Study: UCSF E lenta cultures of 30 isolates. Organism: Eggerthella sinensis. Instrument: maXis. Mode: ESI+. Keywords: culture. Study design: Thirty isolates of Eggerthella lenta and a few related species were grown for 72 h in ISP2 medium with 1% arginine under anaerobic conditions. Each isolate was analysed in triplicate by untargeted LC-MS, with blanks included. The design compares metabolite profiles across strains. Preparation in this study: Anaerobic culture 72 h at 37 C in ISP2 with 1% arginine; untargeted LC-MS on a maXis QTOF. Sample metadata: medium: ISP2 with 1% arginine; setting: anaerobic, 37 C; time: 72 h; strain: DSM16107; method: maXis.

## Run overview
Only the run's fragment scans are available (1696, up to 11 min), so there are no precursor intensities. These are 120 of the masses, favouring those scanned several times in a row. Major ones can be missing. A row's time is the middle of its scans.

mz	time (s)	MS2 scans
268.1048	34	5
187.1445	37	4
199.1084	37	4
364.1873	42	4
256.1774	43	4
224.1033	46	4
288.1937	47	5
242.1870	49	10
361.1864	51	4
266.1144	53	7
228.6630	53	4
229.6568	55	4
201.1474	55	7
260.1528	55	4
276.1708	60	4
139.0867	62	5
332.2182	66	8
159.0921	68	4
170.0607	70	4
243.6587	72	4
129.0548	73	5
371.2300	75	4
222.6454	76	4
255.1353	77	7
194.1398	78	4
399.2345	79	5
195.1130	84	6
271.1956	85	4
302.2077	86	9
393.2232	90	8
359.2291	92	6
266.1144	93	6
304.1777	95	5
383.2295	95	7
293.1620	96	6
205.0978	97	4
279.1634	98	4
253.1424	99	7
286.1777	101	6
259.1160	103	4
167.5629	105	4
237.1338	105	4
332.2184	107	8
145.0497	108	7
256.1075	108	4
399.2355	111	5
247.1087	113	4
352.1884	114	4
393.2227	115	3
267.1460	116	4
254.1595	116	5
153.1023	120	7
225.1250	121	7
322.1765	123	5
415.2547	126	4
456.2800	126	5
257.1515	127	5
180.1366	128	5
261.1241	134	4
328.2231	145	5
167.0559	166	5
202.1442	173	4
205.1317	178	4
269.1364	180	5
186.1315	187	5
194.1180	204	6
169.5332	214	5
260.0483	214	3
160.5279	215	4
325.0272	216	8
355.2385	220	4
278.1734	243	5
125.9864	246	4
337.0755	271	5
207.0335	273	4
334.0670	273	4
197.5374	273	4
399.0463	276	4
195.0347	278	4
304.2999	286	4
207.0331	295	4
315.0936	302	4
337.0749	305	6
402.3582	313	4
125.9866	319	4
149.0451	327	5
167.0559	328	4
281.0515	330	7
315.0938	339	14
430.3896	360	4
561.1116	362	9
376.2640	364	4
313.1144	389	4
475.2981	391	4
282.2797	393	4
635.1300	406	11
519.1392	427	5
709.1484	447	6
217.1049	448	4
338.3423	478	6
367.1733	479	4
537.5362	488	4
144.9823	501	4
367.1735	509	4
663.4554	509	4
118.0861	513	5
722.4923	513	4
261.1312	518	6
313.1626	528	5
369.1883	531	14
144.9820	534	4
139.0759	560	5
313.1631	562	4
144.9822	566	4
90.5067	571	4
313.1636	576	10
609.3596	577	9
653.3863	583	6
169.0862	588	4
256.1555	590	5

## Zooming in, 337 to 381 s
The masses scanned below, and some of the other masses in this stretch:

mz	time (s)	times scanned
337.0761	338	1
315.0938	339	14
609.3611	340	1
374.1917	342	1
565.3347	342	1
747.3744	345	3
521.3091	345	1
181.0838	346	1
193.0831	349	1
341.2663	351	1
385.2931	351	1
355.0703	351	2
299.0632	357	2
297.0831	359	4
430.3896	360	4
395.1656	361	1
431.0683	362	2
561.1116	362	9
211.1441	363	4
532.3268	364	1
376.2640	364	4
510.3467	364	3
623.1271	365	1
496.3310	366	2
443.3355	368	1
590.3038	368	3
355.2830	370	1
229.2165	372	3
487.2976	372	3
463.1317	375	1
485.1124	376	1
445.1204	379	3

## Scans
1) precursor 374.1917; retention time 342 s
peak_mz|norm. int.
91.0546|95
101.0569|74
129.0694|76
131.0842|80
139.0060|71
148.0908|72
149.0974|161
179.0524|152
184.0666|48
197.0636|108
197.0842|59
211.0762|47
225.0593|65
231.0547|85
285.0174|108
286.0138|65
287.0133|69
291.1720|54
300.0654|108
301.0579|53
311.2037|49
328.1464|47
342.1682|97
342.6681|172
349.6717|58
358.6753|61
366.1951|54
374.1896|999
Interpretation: Fragments with one fitting formula: 149.0974 C10H13O+, 129.0694 C10H9+, 91.0546 C7H7+. Possible markers: 91.0546 (benzyl or tropylium). Formula: undetermined. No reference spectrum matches.

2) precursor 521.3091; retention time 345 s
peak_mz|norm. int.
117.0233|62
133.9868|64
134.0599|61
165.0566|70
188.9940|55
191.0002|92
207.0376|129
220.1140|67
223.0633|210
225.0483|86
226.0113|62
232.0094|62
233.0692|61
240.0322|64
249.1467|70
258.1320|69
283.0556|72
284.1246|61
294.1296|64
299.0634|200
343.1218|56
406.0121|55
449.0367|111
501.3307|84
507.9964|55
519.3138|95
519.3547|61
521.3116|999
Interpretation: Reads as siloxane background ion. This scan alone may not settle the call. (p = 0.93)

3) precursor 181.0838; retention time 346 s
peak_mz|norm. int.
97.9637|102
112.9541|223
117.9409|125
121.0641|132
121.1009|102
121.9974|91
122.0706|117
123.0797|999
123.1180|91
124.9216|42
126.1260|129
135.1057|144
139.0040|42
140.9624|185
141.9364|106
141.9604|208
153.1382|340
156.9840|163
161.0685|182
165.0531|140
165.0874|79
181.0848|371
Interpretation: Tentative composition C8H14NaO3+. This spectrum alone may not be enough to confirm it.

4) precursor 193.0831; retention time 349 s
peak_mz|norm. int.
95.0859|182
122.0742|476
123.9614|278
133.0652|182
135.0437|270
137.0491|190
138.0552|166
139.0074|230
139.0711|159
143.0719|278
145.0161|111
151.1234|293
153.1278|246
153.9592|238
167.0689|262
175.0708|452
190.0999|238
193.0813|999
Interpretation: Fragments with one fitting formula: 95.0859 C7H11+. Formula: undetermined. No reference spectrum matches.

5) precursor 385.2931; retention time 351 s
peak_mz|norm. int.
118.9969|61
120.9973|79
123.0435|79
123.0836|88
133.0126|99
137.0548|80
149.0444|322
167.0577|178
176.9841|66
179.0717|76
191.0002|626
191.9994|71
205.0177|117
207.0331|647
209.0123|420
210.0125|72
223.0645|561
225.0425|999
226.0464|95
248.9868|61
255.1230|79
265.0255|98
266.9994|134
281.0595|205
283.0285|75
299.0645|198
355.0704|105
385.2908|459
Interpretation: Reads as siloxane background ion. (p = 0.95)

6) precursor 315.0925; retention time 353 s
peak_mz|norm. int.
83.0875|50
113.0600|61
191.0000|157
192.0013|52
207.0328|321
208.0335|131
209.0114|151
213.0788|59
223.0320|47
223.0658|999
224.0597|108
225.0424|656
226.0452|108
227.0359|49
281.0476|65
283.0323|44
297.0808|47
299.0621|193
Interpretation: Reads as siloxane background ion. (p = 0.95)

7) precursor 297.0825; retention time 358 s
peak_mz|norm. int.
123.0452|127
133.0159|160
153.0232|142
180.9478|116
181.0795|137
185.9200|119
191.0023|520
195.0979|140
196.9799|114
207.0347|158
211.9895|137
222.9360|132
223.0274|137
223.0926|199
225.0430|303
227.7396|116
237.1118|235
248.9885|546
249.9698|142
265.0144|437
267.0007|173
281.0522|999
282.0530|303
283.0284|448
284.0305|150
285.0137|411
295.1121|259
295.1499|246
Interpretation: Reads as siloxane background ion. (p = 0.61)

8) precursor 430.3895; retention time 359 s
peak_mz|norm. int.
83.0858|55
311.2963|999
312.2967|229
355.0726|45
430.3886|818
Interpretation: Tentative composition C25H52NO4+. This scan alone may not settle the call. (p = 0.82).
Fragment ions: 83.0858 = C6H11+; 311.2963 = C20H39O2+; 430.3886 = C25H52NO4+ precursor

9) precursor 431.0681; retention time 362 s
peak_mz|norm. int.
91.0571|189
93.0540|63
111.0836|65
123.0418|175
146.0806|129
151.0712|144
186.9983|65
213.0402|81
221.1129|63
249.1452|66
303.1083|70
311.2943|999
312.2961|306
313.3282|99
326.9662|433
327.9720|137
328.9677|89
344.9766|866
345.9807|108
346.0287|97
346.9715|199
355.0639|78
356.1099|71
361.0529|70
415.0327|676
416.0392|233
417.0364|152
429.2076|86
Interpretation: Fragments with one fitting formula: 146.0806 C6H12NO3+, 93.0540 C3H9O3+. Formula: undetermined. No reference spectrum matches.

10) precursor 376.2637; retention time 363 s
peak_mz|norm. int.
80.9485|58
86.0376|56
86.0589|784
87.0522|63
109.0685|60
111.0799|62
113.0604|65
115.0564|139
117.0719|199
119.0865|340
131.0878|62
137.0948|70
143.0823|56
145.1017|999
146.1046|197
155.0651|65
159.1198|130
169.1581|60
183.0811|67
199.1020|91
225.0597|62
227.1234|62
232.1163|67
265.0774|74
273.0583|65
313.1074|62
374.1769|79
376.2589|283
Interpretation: The ion is C26H34NO+. This scan alone may not settle the call.

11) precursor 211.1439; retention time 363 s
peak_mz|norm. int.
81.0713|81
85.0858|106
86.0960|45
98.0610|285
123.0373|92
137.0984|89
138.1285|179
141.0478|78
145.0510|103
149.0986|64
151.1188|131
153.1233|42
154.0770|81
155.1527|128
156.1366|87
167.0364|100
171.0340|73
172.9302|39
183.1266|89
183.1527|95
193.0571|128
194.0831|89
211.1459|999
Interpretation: Tentatively Cyclo(proline-leucine), CC(C)CC1NC(=O)C2CCCN2C1=O or a related isomer (C11H18N2O2, [M+H]+).

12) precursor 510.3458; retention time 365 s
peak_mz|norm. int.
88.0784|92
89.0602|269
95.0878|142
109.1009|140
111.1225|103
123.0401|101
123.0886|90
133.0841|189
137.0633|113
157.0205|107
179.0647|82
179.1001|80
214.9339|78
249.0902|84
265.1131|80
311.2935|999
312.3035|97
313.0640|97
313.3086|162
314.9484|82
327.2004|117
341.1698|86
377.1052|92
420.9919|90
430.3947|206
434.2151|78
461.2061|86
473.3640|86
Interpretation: Fragments with one fitting formula: 109.1009 C8H13+, 89.0602 C4H9O2+. Possible markers: 89.0602 (polyethylene glycol unit). Formula: undetermined. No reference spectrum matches.

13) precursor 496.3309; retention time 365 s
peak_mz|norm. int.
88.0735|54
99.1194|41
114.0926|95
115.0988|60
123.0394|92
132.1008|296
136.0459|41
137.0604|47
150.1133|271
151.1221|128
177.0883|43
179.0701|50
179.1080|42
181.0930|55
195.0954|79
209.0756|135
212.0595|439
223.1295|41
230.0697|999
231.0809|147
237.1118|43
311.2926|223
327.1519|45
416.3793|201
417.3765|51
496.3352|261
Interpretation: C24H50NO7S+; most likely C24H49NO7S as [M+H]+. No structure assigned. This scan alone may not settle the call. (p = 0.86).
Ranked candidates for C24H49NO7S [M+H]+: 17% CCCCCCCCCCCCCCCCCC(=O)OCCN(CCO)CCOS(=O)(=O)O (in silico); 83% none of these
Fragment ions: 114.0926 = C6H12NO+; 137.0604 = C8H9O2+; 150.1133 = C6H16NO3+; 179.0701 = C10H11O3+; 179.1080 = C11H15O2+; 212.0595 = C6H14NO5S+; 230.0697 = C6H16NO6S+; 237.1118 = C13H17O4+; 496.3352 = C24H50NO7S+ precursor

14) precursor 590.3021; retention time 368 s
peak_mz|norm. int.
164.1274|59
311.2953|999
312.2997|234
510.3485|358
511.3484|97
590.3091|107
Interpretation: Tentative composition C25H52NO10S2+. (p = 0.67).
Ranked candidates for C25H52NO10S2 [M]+: 16% CCCCCCCCCCCCCCCCCC(=O)OCC[N+](C)(CCOS(=O)(=O)O)CCOS(=O)(=O)O (in silico); 84% none of these
Fragment ions: 164.1274 = C7H18NO3+; 311.2953 = C20H39O2+; 510.3485 = C25H52NO7S+ loss of SO3; 511.3484 = C25H51O10+ loss of HNS2; 590.3091 = C25H52NO10S2+ precursor

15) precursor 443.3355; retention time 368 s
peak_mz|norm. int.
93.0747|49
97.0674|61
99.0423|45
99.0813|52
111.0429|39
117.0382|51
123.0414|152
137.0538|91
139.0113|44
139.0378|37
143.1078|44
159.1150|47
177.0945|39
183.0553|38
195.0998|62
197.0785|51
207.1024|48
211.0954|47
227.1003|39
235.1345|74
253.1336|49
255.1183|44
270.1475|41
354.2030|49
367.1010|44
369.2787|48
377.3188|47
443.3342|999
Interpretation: Fragments with one fitting formula: 143.1078 C8H15O2+, 99.0813 C6H11O+. Formula: undetermined. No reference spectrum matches.

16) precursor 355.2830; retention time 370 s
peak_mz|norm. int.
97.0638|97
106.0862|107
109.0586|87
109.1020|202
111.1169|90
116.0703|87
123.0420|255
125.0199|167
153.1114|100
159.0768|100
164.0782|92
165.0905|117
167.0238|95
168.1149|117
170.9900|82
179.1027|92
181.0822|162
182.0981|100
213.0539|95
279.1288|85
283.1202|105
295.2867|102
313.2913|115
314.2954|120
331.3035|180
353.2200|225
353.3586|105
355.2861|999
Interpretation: Fragments with one fitting formula: 116.0703 C5H10NO2+, 111.1169 C8H15+, 109.1020 C8H13+, 106.0862 C4H12NO2+. Formula: undetermined. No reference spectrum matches.

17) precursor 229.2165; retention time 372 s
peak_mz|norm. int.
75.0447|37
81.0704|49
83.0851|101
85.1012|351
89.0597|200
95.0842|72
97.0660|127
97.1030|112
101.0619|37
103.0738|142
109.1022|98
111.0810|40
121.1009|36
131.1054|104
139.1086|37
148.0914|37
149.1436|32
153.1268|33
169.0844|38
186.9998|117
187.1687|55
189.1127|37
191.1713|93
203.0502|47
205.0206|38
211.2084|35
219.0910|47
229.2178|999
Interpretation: The ion is C14H29O2+. (p = 0.98). Likely class: Fatty Acyls. This scan alone may not settle the call.
Fragment ions: 75.0447 = C3H7O2+; 81.0704 = C6H9+; 83.0851 = C6H11+; 85.1012 = C6H13+; 97.0660 = C6H9O+; 109.1022 = C8H13+; 111.0810 = C7H11O+; 121.1009 = C9H13+; 187.1687 = C11H23O2+ loss of C3H6; 229.2178 = C14H29O2+ precursor

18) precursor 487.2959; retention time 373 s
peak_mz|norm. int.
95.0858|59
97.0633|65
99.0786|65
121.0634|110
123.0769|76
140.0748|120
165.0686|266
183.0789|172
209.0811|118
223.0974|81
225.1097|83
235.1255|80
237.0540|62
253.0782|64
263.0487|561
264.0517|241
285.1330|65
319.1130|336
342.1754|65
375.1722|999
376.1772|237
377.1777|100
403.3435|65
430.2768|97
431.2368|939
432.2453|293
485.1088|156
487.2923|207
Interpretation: Tentatively CC(C)(C)c1cc2c(c(C(C)(C)C)c1)OP(=O)(O)Oc1c(cc(C(C)(C)C)cc1C(C)(C)C)C2 (C29H43O4P, [M+H]+). (p = 0.51). Likely class: Organic phosphoric acids and derivatives.
Ranked candidates for C29H43O4P [M+H]+: 51% CC(C)(C)c1cc2c(c(C(C)(C)C)c1)OP(=O)(O)Oc1c(cc(C(C)(C)C)cc1C(C)(C)C)C2; 3% COP1(=O)Oc2c(cc(C(C)(C)C)cc2C(C)(C)C)-c2cc(C(C)(C)C)cc(C(C)(C)C)c2O1; 3% CC(C)(C)c1cc(C(C)(C)C)c2cc1Cc1cc(c(C(C)(C)C)cc1C(C)(C)C)OP(=O)(O)O2; 43% none of these
Fragment ions: 95.0858 = C7H11+; 165.0686 = C6H14O3P+; 183.0789 = C6H16O4P+; 375.1722 = C21H28O4P+; 431.2368 = C25H36O4P+ loss of C4H8; 432.2453 = C25H37O4P+•; 487.2923 = C29H44O4P+ precursor

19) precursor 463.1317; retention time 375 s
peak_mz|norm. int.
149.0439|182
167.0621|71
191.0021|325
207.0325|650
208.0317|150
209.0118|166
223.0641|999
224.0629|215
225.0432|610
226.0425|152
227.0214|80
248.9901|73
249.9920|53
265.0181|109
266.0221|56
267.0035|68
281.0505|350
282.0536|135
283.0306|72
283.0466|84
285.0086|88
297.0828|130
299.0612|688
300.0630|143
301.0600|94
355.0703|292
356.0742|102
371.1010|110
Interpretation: Formula: undetermined. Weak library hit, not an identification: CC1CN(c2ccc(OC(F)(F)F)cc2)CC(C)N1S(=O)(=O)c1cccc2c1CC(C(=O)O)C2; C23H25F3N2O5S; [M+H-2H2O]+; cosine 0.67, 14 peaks.

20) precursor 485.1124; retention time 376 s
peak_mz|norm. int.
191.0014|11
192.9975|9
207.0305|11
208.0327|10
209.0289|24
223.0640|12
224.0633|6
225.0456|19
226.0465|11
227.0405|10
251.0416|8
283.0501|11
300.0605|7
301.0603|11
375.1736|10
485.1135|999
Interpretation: Reads as siloxane background ion. (p = 0.77)

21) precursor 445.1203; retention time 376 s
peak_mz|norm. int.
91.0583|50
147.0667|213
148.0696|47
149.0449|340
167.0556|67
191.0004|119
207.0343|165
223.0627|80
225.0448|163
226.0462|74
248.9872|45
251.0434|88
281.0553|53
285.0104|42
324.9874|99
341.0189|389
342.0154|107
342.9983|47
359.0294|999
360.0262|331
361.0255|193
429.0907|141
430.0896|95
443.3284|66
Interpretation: Reads as siloxane background ion. (p = 0.76)

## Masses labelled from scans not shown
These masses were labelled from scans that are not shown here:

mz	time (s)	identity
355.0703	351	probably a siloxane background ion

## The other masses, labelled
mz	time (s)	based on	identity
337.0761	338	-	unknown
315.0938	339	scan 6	probably a siloxane background ion
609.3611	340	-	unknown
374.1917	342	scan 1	unknown
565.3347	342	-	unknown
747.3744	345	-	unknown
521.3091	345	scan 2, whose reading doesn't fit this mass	unknown
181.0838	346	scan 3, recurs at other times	tentatively C8H14NaO3+ (perhaps background, or a peak's tail)
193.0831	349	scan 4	unknown
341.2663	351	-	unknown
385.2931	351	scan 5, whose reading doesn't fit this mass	unknown
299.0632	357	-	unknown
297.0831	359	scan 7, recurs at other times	probably a siloxane background ion (perhaps background, or a peak's tail)
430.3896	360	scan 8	tentatively C25H52NO4+
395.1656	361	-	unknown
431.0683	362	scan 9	unknown
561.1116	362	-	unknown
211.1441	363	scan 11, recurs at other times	tentatively Cyclo(proline-leucine) or an isomer, C11H18N2O2 [M+H]+ (perhaps background, or a peak's tail)
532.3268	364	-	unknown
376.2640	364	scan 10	probably C26H34NO+
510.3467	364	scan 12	unknown
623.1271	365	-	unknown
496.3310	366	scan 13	probably C24H49NO7S [M+H]+
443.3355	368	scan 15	unknown
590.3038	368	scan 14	tentatively C25H52NO10S2+
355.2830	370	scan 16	unknown
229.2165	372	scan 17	probably C14H29O2+
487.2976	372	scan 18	tentatively CC(C)(C)c1cc2c(c(C(C)(C)C)c1)OP(=O)(O)Oc1c(cc(C(C)(C)C)cc1C(C)(C)C)C2, C29H43O4P [M+H]+, usually a lab contaminant
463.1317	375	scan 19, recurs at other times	unknown (perhaps background, or a peak's tail)
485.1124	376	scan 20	probably a siloxane background ion
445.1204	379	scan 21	probably a siloxane background ion